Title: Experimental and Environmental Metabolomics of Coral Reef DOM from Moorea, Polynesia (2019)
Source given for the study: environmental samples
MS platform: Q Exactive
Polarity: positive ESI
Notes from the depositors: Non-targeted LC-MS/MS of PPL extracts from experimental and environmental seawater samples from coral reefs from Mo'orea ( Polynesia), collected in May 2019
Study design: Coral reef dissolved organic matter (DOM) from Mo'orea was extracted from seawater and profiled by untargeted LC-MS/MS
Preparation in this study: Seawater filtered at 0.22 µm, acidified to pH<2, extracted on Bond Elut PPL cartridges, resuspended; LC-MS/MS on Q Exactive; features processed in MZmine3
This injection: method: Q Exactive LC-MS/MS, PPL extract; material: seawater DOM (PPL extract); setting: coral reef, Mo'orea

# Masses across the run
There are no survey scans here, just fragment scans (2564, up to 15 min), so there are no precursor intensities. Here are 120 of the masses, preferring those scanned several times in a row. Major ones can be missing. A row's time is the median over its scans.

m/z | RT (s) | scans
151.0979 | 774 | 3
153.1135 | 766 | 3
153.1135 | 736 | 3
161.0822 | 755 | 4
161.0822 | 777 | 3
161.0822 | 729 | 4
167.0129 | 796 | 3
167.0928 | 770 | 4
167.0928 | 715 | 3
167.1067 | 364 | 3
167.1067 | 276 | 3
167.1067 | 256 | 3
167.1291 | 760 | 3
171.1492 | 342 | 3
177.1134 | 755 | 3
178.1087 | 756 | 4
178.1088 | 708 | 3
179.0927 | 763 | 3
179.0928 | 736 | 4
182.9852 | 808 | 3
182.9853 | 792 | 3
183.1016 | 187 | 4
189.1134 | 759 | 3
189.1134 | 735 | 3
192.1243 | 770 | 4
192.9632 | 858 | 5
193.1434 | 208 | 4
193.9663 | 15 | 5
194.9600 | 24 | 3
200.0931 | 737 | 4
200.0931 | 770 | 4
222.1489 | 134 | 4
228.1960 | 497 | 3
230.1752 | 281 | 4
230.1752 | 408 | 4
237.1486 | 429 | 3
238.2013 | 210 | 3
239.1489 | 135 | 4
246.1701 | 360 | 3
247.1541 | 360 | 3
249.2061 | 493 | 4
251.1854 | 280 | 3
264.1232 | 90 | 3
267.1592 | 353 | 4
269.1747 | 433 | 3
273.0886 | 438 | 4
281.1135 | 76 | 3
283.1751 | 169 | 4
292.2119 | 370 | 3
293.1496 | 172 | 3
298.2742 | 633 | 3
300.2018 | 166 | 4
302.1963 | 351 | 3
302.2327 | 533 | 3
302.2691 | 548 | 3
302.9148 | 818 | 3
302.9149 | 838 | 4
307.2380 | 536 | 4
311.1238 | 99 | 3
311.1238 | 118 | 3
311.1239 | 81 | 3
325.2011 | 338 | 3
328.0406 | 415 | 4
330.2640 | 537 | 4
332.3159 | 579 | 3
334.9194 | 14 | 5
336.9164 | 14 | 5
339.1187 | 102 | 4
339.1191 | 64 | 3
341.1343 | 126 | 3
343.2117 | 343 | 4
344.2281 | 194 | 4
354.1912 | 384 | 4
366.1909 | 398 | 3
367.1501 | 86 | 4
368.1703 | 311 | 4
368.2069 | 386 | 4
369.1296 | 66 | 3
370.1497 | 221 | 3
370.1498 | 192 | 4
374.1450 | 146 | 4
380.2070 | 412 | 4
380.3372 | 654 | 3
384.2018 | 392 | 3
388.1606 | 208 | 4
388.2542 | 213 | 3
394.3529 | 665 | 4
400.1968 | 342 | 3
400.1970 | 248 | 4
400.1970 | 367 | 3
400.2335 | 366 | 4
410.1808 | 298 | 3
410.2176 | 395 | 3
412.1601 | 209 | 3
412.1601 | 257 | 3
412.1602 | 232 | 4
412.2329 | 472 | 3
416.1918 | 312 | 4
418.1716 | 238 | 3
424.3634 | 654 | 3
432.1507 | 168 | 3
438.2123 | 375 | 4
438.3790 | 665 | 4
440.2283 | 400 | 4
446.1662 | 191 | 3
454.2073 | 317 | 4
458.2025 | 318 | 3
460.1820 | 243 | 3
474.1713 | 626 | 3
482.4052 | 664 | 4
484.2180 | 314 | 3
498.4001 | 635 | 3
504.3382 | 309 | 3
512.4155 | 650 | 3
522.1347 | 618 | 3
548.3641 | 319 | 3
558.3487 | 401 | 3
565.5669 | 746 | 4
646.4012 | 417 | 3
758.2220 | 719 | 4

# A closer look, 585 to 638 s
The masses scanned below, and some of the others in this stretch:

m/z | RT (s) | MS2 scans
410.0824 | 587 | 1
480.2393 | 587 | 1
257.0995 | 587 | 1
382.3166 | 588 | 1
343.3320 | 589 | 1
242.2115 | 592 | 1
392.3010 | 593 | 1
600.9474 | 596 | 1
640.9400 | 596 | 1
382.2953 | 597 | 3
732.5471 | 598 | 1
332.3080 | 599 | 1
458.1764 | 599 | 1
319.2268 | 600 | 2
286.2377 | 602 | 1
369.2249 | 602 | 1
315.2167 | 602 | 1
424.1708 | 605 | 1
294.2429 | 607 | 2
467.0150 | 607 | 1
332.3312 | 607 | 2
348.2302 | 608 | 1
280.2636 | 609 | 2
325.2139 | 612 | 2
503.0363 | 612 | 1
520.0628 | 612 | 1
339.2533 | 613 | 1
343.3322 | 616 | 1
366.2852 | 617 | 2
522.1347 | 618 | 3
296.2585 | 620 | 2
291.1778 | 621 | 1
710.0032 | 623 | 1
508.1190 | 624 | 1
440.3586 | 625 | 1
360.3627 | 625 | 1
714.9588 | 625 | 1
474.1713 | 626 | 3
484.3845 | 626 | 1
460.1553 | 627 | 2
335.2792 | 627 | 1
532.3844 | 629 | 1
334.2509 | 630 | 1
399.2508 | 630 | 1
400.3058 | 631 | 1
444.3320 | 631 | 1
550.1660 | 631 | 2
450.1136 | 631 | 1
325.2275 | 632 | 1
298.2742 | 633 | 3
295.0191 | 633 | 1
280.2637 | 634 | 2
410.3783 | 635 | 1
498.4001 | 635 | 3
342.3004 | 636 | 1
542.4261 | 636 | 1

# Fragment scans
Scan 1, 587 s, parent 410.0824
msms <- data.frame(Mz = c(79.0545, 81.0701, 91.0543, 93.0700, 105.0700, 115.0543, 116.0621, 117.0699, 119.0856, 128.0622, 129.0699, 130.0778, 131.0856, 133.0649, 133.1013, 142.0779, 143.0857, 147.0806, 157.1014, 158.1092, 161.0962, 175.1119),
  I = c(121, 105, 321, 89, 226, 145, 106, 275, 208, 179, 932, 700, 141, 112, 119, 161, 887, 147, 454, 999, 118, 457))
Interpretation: Low-mass fragments fit 157.1014 C12H13+, 143.0857 C11H11+, 133.1013 C10H13+, 131.0856 C10H11+, 129.0699 C10H9+, 119.0856 C9H11+, 117.0699 C9H9+, 115.0543 C9H7+, 105.0700 C8H9+, 93.0700 C7H9+, 91.0543 C7H7+, 81.0701 C6H9+, 79.0545 C6H7+. Possible markers: 91.0543 (benzyl or tropylium). Formula candidates: C22H18Cl2N3O+ 0.47; C19H21ClNO5S+ 0.13; C12H22NNaO11P+ 0.11. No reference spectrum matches.

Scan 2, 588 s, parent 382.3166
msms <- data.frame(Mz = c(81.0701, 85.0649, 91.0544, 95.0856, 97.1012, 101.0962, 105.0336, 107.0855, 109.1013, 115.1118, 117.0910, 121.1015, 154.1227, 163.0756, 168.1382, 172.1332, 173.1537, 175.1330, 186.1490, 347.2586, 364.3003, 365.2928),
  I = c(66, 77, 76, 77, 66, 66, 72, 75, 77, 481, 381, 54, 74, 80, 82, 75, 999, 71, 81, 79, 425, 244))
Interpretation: Low-mass fragments fit 173.1537 C10H21O2+, 172.1332 C9H18NO2+, 168.1382 C10H18NO+, 154.1227 C9H16NO+, 121.1015 C9H13+, 117.0910 C6H13O2+, 115.1118 C7H15O+, 109.1013 C8H13+, 107.0855 C8H11+, 101.0962 C6H13O+, 97.1012 C7H13+, 95.0856 C7H11+, 91.0544 C7H7+, 85.0649 C5H9O+, 81.0701 C6H9+. Formula: undetermined. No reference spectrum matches.

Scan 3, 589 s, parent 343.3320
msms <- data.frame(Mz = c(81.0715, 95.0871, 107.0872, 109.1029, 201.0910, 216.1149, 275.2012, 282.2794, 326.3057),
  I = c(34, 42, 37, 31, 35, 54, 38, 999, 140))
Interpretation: Precursor loses NH3 to 326.3057. Formula candidates: C20H43N2O2+ 0.75. If right, neutral C20H42N2O2, [M+H]+. Assuming C20H43N2O2+: fragments: 326.3057 C20H40NO2+, 282.2794 C18H36NO+. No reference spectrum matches.

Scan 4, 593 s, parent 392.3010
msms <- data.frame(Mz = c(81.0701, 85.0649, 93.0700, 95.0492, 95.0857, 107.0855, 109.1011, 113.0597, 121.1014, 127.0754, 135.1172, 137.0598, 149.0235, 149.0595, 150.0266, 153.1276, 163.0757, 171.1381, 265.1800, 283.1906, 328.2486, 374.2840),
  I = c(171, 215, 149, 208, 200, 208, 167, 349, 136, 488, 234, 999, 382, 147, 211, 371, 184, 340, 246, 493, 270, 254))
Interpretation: Tentative composition C20H42NO6+.
Assigned peaks:
  81.0701 C6H9+
  85.0649 C5H9O+
  93.0700 C7H9+
  95.0492 C6H7O+
  95.0857 C7H11+
  107.0855 C8H11+
  109.1011 C8H13+
  113.0597 C6H9O2+
  121.1014 C9H13+
  127.0754 C7H11O2+
  135.1172 C10H15+
  137.0598 C8H9O2+
  149.0595 C9H9O2+
  153.1276 C10H17O+
  163.0757 C10H11O2+
  171.1381 C10H19O2+
  328.2486 C18H34NO4+

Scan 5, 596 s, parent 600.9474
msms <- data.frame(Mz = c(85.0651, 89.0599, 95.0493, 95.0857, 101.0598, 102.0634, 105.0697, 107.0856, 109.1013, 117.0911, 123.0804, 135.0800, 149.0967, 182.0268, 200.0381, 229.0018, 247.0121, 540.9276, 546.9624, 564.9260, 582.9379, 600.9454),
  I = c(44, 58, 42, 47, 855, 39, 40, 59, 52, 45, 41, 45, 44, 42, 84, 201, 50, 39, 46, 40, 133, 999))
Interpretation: Precursor loses H2O to 582.9379. Low-mass fragments fit 149.0967 C10H13O+, 117.0911 C6H13O2+, 109.1013 C8H13+, 107.0856 C8H11+, 101.0598 C5H9O2+, 95.0857 C7H11+, 89.0599 C4H9O2+, 85.0651 C5H9O+. Formula: undetermined. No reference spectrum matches.

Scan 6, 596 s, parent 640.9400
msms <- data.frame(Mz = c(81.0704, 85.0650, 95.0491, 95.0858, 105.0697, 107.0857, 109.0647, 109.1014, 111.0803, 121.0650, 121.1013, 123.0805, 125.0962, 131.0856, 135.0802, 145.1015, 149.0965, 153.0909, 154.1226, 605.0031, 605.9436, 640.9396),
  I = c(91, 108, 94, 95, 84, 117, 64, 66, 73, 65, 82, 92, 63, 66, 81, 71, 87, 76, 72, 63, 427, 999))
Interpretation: Low-mass fragments fit 154.1226 C9H16NO+, 149.0965 C10H13O+, 145.1015 C11H13+, 135.0802 C9H11O+, 131.0856 C10H11+, 125.0962 C8H13O+, 123.0805 C8H11O+, 121.1013 C9H13+, 121.0650 C8H9O+, 111.0803 C7H11O+, 109.1014 C8H13+, 109.0647 C7H9O+, 107.0857 C8H11+, 105.0697 C8H9+, 95.0858 C7H11+, 95.0491 C6H7O+, 85.0650 C5H9O+, 81.0704 C6H9+. Formula: undetermined. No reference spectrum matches.

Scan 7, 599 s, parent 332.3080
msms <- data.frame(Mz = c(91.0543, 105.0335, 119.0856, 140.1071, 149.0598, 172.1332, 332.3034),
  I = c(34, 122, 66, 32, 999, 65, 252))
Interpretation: Low-mass fragments fit 119.0856 C9H11+. Formula: undetermined. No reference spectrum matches.

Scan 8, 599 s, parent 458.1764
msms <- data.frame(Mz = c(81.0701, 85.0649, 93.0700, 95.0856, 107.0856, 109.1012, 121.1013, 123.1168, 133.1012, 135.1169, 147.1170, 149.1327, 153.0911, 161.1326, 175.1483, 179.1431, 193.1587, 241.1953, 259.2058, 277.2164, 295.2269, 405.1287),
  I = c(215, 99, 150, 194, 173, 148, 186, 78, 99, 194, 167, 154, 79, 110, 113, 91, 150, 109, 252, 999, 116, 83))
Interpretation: Low-mass fragments fit 161.1326 C12H17+, 153.0911 C9H13O2+, 149.1327 C11H17+, 147.1170 C11H15+, 135.1169 C10H15+, 133.1012 C10H13+, 123.1168 C9H15+, 121.1013 C9H13+, 109.1012 C8H13+, 107.0856 C8H11+, 95.0856 C7H11+, 93.0700 C7H9+, 85.0649 C5H9O+, 81.0701 C6H9+. Formula candidates: C21H33NO6PS+ 0.09. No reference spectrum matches.

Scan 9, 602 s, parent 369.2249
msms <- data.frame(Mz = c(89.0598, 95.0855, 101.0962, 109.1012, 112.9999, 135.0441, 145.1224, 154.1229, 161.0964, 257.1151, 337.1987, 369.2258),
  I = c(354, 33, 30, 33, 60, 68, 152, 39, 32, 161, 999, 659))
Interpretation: Tentative composition C18H34NaO6+. A better scan would help confirm this.
Assigned peaks:
  89.0598 C4H9O2+
  135.0441 C8H7O2+
  145.1224 C8H17O2+
  337.1987 C17H30NaO5+ (loss of CH4O)
  369.2258 precursor

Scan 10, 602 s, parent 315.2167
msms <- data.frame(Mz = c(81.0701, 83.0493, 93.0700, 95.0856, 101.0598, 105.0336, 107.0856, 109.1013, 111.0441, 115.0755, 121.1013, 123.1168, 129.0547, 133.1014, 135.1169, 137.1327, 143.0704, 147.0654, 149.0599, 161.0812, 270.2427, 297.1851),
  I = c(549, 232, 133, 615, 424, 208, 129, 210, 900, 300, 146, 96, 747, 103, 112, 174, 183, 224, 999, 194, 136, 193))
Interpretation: C17H31O5+; most likely C17H30O5 as [M+H]+. No structure assigned.
Assigned peaks:
  81.0701 C6H9+
  83.0493 C5H7O+
  93.0700 C7H9+
  95.0856 C7H11+
  101.0598 C5H9O2+
  105.0336 C7H5O+
  107.0856 C8H11+
  109.1013 C8H13+
  111.0441 C6H7O2+
  115.0755 C6H11O2+
  121.1013 C9H13+ (loss of C8H18O5)
  123.1168 C9H15+ (loss of C8H16O5)
  129.0547 C6H9O3+ (loss of C11H22O2)
  133.1014 C10H13+
  135.1169 C10H15+ (loss of C7H16O5)
  137.1327 C10H17+ (loss of C7H14O5)
  143.0704 C7H11O3+ (loss of C10H20O2)
  147.0654 C6H11O4+ (loss of C11H20O)
  149.0599 C9H9O2+
  161.0812 C7H13O4+ (loss of C10H18O)

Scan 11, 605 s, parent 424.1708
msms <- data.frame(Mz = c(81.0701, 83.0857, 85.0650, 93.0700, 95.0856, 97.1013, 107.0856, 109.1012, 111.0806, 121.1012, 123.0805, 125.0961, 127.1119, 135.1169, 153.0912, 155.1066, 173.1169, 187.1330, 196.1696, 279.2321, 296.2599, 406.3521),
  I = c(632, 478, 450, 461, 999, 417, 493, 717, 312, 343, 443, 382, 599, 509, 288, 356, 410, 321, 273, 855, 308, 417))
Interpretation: Low-mass fragments fit 173.1169 C9H17O3+, 155.1066 C9H15O2+, 153.0912 C9H13O2+, 135.1169 C10H15+, 127.1119 C8H15O+, 125.0961 C8H13O+, 123.0805 C8H11O+, 121.1012 C9H13+, 111.0806 C7H11O+, 109.1012 C8H13+, 107.0856 C8H11+, 97.1013 C7H13+, 95.0856 C7H11+, 93.0700 C7H9+, 85.0650 C5H9O+, 83.0857 C6H11+, 81.0701 C6H9+. Formula: undetermined. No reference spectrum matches.

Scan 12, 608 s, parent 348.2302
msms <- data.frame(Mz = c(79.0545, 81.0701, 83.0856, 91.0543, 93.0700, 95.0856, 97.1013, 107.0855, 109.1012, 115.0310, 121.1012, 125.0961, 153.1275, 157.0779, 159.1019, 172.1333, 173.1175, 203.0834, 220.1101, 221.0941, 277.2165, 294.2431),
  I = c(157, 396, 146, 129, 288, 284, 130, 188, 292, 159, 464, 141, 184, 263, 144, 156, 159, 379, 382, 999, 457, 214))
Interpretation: Low-mass fragments fit 173.1175 C9H17O3+, 172.1333 C9H18NO2+, 159.1019 C8H15O3+, 153.1275 C10H17O+, 125.0961 C8H13O+, 121.1012 C9H13+, 109.1012 C8H13+, 107.0855 C8H11+, 97.1013 C7H13+, 95.0856 C7H11+, 93.0700 C7H9+, 91.0543 C7H7+, 83.0856 C6H11+, 81.0701 C6H9+, 79.0545 C6H7+. Formula: undetermined. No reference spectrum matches.

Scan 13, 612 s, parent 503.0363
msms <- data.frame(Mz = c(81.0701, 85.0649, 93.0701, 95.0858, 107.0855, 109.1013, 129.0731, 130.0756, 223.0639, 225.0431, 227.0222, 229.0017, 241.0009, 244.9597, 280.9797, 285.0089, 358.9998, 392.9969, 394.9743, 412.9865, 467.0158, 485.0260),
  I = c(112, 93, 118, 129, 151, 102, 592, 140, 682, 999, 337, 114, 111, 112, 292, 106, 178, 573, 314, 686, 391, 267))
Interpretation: Precursor loses H2O to 485.0260, 2 H2O to 467.0158. Low-mass fragments fit 109.1013 C8H13+, 107.0855 C8H11+, 95.0858 C7H11+, 93.0701 C7H9+, 85.0649 C5H9O+, 81.0701 C6H9+. Formula: undetermined. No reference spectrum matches.

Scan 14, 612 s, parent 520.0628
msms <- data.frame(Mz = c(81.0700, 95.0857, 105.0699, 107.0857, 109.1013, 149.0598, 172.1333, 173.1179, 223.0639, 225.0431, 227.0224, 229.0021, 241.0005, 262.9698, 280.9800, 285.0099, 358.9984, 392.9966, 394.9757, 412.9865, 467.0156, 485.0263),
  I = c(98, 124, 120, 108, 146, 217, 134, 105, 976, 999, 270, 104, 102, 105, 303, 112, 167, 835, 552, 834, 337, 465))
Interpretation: Precursor loses H2O + NH3 to 485.0263. Low-mass fragments fit 172.1333 C9H18NO2+, 109.1013 C8H13+, 107.0857 C8H11+, 105.0699 C8H9+, 95.0857 C7H11+, 81.0700 C6H9+. Formula: undetermined. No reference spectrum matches.

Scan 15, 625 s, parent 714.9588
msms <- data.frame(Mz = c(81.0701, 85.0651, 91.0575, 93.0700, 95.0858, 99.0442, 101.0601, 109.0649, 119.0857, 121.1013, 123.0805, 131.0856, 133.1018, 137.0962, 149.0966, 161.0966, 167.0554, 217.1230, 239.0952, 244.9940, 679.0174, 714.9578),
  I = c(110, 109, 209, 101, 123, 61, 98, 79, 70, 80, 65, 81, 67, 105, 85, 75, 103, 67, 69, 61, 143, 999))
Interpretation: Low-mass fragments fit 149.0966 C10H13O+, 137.0962 C9H13O+, 131.0856 C10H11+, 123.0805 C8H11O+, 121.1013 C9H13+, 119.0857 C9H11+, 109.0649 C7H9O+, 101.0601 C5H9O2+, 99.0442 C5H7O2+, 95.0858 C7H11+, 93.0700 C7H9+, 85.0651 C5H9O+, 81.0701 C6H9+. Formula: undetermined. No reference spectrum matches.

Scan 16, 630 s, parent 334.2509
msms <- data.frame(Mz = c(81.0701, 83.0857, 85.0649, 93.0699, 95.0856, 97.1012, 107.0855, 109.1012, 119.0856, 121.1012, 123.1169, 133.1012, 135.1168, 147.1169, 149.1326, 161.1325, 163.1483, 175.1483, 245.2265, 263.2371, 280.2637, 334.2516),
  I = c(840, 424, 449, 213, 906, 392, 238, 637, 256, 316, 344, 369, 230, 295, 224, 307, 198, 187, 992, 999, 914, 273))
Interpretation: Low-mass fragments fit 163.1483 C12H19+, 161.1325 C12H17+, 149.1326 C11H17+, 147.1169 C11H15+, 135.1168 C10H15+, 133.1012 C10H13+, 123.1169 C9H15+, 121.1012 C9H13+, 119.0856 C9H11+, 109.1012 C8H13+, 107.0855 C8H11+, 97.1012 C7H13+, 95.0856 C7H11+, 93.0699 C7H9+, 85.0649 C5H9O+, 83.0857 C6H11+, 81.0701 C6H9+. Formula: undetermined. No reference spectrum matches.

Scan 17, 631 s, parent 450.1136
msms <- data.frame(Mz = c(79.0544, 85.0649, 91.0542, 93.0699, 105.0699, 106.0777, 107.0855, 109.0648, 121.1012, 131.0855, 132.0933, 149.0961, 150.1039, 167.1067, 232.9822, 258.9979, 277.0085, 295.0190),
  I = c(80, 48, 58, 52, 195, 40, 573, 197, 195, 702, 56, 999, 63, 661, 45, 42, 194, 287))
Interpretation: Low-mass fragments fit 149.0961 C10H13O+, 131.0855 C10H11+, 121.1012 C9H13+, 109.0648 C7H9O+, 107.0855 C8H11+, 105.0699 C8H9+, 93.0699 C7H9+, 91.0542 C7H7+, 79.0544 C6H7+. Formula candidates: C28H17FNO4+ 0.17; C22H25ClNO5S+ 0.14. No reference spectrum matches.

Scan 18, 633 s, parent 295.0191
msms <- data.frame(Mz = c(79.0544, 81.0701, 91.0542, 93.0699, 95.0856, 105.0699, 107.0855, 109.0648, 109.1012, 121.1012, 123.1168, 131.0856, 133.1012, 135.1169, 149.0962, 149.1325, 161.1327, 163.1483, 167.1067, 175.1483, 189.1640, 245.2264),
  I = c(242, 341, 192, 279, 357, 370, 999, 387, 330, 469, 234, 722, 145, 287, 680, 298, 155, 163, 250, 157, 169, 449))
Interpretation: Low-mass fragments fit 93.0699 C7H9+, 91.0542 C7H7+, 81.0701 C6H9+, 79.0544 C6H7+. Possible markers: 91.0542 (benzyl or tropylium). Formula: undetermined. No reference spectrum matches.

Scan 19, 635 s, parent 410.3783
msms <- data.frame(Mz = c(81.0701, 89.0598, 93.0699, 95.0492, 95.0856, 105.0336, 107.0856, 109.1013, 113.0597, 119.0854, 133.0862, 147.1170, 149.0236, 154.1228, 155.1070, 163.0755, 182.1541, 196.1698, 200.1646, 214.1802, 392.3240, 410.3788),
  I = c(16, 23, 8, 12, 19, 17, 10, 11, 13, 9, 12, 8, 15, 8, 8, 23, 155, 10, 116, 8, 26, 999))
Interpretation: Low-mass fragments fit 155.1070 C9H15O2+, 154.1228 C9H16NO+, 147.1170 C11H15+, 133.0862 C6H13O3+, 119.0854 C9H11+, 113.0597 C6H9O2+, 109.1013 C8H13+, 107.0856 C8H11+, 95.0856 C7H11+, 95.0492 C6H7O+, 93.0699 C7H9+, 89.0598 C4H9O2+, 81.0701 C6H9+. Formula: undetermined. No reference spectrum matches.

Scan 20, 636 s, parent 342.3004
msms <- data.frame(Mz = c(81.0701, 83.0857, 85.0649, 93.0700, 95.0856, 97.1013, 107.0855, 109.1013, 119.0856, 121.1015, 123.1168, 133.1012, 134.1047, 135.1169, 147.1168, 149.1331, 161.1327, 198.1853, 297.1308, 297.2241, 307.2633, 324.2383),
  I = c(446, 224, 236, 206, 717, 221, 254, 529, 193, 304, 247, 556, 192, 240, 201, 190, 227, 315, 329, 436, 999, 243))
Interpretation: The ion is C20H40NO3+.
Assigned peaks:
  81.0701 C6H9+
  83.0857 C6H11+
  85.0649 C5H9O+
  93.0700 C7H9+
  95.0856 C7H11+
  97.1013 C7H13+
  107.0855 C8H11+
  109.1013 C8H13+
  119.0856 C9H11+
  121.1015 C9H13+
  123.1168 C9H15+
  133.1012 C10H13+
  135.1169 C10H15+
  147.1168 C11H15+
  149.1331 C11H17+
  161.1327 C12H17+
  198.1853 C12H24NO+ (loss of C8H16O2)
  307.2633 C20H35O2+ (loss of H2O + NH3)

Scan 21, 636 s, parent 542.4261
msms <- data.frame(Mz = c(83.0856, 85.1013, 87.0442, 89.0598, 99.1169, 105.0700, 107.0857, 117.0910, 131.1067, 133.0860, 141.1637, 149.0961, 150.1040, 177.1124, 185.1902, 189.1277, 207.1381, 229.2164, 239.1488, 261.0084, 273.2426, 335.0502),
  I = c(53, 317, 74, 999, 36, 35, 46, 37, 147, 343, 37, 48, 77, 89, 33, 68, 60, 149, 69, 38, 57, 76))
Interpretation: [M+NH4]+ of C27H56O9; a weak lead is CCCCCCCCCCCOCCOCCOCCOCCOCCOCCOCCOCCO or something close to it. Likely class: Organooxygen compounds.
Assigned peaks:
  83.0856 C6H11+
  85.1013 C6H13+
  87.0442 C4H7O2+
  89.0598 C4H9O2+
  107.0857 C8H11+
  131.1067 C7H15O2+
  133.0860 C6H13O3+
  149.0961 C10H13O+
  177.1124 C8H17O4+
  189.1277 C13H17O+
  207.1381 C13H19O2+
  229.2164 C14H29O2+
  239.1488 C10H23O6+
  273.2426 C16H33O3+

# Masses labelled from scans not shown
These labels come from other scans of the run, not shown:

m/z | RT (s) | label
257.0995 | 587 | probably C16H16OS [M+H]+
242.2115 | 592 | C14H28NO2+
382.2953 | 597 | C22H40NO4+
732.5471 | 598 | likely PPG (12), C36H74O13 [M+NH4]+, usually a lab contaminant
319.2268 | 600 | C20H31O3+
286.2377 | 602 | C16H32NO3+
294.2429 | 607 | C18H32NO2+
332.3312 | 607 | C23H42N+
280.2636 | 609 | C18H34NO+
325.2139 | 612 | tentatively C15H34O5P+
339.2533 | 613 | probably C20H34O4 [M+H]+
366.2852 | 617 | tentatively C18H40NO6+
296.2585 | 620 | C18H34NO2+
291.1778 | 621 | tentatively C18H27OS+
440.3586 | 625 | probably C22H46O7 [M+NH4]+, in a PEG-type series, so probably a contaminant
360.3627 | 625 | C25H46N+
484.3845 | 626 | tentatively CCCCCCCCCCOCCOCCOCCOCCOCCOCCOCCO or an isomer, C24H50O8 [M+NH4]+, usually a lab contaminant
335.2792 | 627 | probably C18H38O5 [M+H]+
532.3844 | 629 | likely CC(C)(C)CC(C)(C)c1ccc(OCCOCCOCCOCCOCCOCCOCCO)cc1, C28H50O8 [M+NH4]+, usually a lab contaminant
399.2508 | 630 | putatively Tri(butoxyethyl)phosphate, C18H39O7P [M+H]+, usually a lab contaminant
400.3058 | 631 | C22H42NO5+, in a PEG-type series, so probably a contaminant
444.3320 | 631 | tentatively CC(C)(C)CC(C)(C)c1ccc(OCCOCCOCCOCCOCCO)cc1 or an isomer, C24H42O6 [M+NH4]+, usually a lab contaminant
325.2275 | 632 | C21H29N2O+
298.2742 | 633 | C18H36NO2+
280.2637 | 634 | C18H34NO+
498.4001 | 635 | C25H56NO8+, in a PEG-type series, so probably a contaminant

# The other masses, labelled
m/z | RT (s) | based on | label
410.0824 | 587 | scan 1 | unassigned
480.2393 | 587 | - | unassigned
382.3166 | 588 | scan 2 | unassigned
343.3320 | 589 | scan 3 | unassigned
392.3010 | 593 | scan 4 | tentatively C20H42NO6+
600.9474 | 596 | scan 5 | unassigned
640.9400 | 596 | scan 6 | unassigned
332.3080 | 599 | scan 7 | unassigned
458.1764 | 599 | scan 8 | unassigned
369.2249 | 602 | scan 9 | tentatively C18H34NaO6+
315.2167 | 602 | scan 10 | probably C17H30O5 [M+H]+
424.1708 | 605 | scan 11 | unassigned
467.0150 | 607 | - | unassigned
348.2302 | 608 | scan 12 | unassigned
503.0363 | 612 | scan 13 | unassigned
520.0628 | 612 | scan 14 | unassigned
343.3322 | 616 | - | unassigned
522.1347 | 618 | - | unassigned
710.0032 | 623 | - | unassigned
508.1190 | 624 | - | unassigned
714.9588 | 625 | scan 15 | unassigned
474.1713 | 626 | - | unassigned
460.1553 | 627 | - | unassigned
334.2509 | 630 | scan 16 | unassigned
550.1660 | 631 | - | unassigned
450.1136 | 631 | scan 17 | unassigned
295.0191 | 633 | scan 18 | unassigned
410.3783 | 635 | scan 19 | unassigned
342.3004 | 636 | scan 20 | C20H40NO3+
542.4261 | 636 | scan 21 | tentatively CCCCCCCCCCCOCCOCCOCCOCCOCCOCCOCCOCCO or an isomer, C27H56O9 [M+NH4]+, usually a lab contaminant